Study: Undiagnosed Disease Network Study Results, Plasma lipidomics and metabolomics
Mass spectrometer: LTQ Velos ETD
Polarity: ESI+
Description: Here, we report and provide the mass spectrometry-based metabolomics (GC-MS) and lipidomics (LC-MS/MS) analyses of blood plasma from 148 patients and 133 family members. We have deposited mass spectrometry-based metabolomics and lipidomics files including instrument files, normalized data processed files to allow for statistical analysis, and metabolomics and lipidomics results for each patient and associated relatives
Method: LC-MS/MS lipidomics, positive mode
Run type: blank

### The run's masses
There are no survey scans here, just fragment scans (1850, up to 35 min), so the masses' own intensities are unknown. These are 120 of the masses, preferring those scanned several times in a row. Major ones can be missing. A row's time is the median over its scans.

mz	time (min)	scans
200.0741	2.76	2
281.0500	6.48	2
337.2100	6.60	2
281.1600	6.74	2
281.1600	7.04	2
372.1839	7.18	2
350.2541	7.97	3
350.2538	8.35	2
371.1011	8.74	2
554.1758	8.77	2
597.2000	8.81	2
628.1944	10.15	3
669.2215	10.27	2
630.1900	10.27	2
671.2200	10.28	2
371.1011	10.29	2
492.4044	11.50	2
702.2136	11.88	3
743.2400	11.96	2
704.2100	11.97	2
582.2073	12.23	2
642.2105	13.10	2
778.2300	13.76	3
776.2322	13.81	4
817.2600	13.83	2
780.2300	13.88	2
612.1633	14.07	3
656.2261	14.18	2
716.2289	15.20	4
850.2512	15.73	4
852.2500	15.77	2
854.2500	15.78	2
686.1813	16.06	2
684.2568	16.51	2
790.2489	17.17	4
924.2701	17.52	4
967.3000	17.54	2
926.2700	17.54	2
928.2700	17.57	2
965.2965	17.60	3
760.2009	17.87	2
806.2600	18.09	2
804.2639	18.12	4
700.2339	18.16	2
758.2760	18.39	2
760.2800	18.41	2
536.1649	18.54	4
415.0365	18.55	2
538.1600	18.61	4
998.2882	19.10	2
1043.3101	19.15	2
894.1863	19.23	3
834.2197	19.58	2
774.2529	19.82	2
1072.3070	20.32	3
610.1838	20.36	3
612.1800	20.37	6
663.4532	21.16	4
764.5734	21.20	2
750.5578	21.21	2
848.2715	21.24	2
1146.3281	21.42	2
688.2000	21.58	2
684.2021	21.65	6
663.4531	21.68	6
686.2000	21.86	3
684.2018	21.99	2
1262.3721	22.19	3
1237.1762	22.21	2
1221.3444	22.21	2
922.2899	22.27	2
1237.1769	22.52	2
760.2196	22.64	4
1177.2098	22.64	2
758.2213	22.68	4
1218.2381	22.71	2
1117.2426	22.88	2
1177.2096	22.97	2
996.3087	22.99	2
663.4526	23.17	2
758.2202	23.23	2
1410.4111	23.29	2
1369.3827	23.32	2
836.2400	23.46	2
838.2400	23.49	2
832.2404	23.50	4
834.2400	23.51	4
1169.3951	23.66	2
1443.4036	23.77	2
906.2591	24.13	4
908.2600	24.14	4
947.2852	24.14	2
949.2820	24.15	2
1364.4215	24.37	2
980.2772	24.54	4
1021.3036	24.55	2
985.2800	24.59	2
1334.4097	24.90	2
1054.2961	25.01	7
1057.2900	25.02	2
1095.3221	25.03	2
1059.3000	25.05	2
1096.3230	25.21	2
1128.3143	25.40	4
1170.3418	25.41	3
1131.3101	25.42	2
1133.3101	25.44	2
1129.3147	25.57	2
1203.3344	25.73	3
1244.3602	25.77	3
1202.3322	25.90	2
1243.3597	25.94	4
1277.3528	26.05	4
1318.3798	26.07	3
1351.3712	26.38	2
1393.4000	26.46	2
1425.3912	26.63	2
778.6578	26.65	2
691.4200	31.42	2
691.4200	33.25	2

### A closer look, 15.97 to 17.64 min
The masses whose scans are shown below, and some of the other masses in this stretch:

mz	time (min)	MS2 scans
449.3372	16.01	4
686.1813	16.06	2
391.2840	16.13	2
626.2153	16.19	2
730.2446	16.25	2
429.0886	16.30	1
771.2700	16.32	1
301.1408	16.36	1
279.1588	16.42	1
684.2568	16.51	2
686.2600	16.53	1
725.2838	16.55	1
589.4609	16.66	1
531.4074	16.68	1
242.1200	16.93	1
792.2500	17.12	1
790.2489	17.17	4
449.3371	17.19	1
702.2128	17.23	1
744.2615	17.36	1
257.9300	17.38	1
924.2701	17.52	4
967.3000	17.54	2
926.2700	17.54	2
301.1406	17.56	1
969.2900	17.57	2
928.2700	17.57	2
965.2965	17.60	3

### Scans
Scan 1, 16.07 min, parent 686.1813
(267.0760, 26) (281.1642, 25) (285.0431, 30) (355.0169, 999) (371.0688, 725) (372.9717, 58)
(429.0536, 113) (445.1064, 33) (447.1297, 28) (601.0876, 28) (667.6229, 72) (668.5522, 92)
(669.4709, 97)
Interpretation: Reads as siloxane background ion. This scan alone may not settle the call. (p = 0.93)

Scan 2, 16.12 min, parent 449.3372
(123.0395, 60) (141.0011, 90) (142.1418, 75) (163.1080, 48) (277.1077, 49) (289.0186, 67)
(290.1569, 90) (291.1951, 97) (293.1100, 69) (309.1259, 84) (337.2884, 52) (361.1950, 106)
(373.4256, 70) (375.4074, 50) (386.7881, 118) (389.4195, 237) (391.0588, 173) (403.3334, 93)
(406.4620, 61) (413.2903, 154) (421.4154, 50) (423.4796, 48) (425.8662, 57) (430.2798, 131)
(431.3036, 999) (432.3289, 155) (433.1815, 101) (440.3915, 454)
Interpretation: Tentative composition C26H45N2O4+.

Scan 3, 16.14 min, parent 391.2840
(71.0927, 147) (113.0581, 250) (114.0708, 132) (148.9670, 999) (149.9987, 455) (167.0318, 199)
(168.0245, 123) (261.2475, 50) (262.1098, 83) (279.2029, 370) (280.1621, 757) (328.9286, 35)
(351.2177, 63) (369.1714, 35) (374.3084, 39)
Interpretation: The ion is C24H39O4+. This scan alone may not settle the call. Much of the strong signal is not assigned to this ion.

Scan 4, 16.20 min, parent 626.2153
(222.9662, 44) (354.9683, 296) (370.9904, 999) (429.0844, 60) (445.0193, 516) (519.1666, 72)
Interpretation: Reads as siloxane background ion. This scan alone may not settle the call. (p = 0.93)

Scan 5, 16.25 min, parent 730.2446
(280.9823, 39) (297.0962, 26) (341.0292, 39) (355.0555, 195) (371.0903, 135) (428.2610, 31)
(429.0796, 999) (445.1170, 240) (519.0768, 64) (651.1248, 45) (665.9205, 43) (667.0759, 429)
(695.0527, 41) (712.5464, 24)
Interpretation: Reads as siloxane background ion. This scan alone may not settle the call. (p = 0.93)

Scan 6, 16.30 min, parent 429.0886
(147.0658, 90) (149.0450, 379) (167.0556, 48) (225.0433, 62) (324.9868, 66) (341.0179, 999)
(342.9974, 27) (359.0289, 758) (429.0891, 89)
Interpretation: Reads as siloxane background ion. (p = 0.95)

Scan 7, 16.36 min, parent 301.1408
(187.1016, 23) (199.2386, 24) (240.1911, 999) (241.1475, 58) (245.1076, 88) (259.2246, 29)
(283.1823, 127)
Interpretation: The ion is C16H22NaO4+. This ion alone may not settle the call. Much of the strong signal is not assigned to this ion.

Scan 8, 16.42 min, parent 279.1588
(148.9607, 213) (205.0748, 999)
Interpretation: The ion is C16H23O4+. This scan alone may not settle the call. Much of the strong signal is not assigned to this ion.

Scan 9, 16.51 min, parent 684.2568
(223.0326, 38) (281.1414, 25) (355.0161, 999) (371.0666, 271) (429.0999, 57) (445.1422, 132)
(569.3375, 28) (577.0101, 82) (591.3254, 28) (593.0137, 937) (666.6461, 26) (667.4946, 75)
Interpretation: Reads as siloxane background ion. This scan alone may not settle the call. (p = 0.93)

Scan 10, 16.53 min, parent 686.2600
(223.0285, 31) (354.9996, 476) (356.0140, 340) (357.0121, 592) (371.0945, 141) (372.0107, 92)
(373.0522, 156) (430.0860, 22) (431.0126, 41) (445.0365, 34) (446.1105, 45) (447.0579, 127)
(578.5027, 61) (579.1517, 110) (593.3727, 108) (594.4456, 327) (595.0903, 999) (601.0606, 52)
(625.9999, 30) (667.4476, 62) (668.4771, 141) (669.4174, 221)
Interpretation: Reads as siloxane background ion. This scan alone may not settle the call. (p = 0.76)

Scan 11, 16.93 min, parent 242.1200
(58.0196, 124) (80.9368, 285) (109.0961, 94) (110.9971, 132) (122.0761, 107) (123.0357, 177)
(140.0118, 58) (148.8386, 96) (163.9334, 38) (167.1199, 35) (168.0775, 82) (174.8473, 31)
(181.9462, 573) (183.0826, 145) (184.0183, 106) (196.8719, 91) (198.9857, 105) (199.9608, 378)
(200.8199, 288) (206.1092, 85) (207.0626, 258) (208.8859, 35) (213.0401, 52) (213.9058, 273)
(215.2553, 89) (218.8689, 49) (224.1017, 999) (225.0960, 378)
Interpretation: Tentative composition C12H20NO2S+. Much of the strong signal is not assigned to this ion.

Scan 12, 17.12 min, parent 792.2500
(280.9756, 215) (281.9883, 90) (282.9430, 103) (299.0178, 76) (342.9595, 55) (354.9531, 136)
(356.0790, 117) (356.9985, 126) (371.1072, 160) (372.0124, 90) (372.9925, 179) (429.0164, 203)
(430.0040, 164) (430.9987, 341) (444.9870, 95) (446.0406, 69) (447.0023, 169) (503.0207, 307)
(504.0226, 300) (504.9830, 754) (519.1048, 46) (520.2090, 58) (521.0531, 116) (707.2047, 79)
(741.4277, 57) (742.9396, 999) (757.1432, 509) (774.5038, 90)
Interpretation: Reads as siloxane background ion. This scan alone may not settle the call. (p = 0.93)

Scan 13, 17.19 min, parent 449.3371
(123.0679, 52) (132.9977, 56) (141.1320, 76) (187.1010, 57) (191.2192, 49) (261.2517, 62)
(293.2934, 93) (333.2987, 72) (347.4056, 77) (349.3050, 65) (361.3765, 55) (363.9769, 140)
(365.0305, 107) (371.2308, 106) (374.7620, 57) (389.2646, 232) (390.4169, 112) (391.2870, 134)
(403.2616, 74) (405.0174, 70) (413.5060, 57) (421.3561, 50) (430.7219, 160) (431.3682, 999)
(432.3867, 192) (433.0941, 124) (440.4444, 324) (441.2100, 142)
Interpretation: Tentative composition C26H45N2O4+. This scan alone may not settle the call. Much of the strong signal is not assigned to this ion.

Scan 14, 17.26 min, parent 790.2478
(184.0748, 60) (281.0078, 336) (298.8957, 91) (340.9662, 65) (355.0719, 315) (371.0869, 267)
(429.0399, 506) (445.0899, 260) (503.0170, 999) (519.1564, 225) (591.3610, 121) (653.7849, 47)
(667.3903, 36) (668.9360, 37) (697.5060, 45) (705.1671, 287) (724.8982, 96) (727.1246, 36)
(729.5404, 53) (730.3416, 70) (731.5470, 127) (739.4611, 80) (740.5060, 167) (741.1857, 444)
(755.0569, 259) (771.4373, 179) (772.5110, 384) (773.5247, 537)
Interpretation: Reads as siloxane background ion. This scan alone may not settle the call. (p = 0.93)

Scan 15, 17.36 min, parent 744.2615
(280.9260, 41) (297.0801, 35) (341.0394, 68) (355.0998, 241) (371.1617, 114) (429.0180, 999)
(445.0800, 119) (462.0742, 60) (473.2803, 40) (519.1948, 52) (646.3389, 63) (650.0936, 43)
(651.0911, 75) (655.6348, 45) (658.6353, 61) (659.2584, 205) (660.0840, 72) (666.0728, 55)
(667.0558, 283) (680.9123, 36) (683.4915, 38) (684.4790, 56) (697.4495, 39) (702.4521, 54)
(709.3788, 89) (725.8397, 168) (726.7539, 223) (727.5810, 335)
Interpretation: Reads as siloxane background ion. This scan alone may not settle the call. (p = 0.92)

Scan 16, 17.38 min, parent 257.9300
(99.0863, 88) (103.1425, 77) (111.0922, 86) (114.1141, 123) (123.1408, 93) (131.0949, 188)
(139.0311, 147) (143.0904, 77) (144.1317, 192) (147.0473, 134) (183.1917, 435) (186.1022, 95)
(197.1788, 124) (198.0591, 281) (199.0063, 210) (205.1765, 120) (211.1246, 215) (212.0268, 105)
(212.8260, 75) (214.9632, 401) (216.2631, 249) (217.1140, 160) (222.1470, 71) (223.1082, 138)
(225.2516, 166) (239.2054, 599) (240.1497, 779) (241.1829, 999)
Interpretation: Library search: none. No confident formula.

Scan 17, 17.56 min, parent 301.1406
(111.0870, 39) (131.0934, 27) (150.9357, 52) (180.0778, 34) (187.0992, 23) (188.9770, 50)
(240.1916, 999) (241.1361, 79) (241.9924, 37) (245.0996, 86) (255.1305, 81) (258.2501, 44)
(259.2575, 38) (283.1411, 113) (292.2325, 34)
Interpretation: The ion is C16H22NaO4+. This ion alone may not settle the call. Much of the strong signal is not assigned to this ion.

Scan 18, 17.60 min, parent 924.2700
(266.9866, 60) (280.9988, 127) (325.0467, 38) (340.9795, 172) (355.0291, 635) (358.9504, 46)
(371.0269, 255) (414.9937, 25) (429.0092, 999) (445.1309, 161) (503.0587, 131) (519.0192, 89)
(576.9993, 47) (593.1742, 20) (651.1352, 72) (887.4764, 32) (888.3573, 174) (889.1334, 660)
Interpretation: Reads as siloxane background ion. This scan alone may not settle the call. (p = 0.93)

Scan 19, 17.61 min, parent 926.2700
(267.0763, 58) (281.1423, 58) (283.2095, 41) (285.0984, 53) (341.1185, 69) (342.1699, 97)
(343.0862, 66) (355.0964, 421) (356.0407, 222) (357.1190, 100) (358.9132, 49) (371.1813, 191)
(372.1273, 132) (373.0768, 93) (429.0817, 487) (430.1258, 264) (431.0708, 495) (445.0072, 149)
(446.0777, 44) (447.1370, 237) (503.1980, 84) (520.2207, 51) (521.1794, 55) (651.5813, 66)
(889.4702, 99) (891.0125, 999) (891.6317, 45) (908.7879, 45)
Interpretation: Reads as siloxane background ion. This scan alone may not settle the call. (p = 0.91)

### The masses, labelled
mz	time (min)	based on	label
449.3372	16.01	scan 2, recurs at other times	tentatively C26H45N2O4+ (perhaps background, or a peak's tail)
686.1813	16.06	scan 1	probably a siloxane background ion
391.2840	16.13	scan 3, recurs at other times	probably C24H39O4+ (the spectrum may be mixed) (perhaps background, or a peak's tail)
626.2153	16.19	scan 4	probably a siloxane background ion
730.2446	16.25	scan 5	probably a siloxane background ion
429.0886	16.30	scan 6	probably a siloxane background ion
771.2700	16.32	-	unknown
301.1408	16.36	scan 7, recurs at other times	probably C16H22NaO4+ (the spectrum may be mixed) (perhaps background, or a peak's tail)
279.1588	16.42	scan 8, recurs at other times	probably C16H23O4+ (the spectrum may be mixed) (perhaps background, or a peak's tail)
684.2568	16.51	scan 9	probably a siloxane background ion
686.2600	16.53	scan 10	probably a siloxane background ion
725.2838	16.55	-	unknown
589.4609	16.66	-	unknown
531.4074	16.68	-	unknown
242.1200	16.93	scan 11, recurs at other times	tentatively C12H20NO2S+ (the spectrum may be mixed) (perhaps background, or a peak's tail)
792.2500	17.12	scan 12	probably a siloxane background ion
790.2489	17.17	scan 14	probably a siloxane background ion
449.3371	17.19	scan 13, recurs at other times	tentatively C26H45N2O4+ (the spectrum may be mixed) (perhaps background, or a peak's tail)
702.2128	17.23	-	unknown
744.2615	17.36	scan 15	probably a siloxane background ion
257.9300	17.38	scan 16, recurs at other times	unknown (perhaps background, or a peak's tail)
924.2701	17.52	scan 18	probably a siloxane background ion
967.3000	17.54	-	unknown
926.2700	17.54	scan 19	probably a siloxane background ion
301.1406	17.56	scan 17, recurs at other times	probably C16H22NaO4+ (the spectrum may be mixed) (perhaps background, or a peak's tail)
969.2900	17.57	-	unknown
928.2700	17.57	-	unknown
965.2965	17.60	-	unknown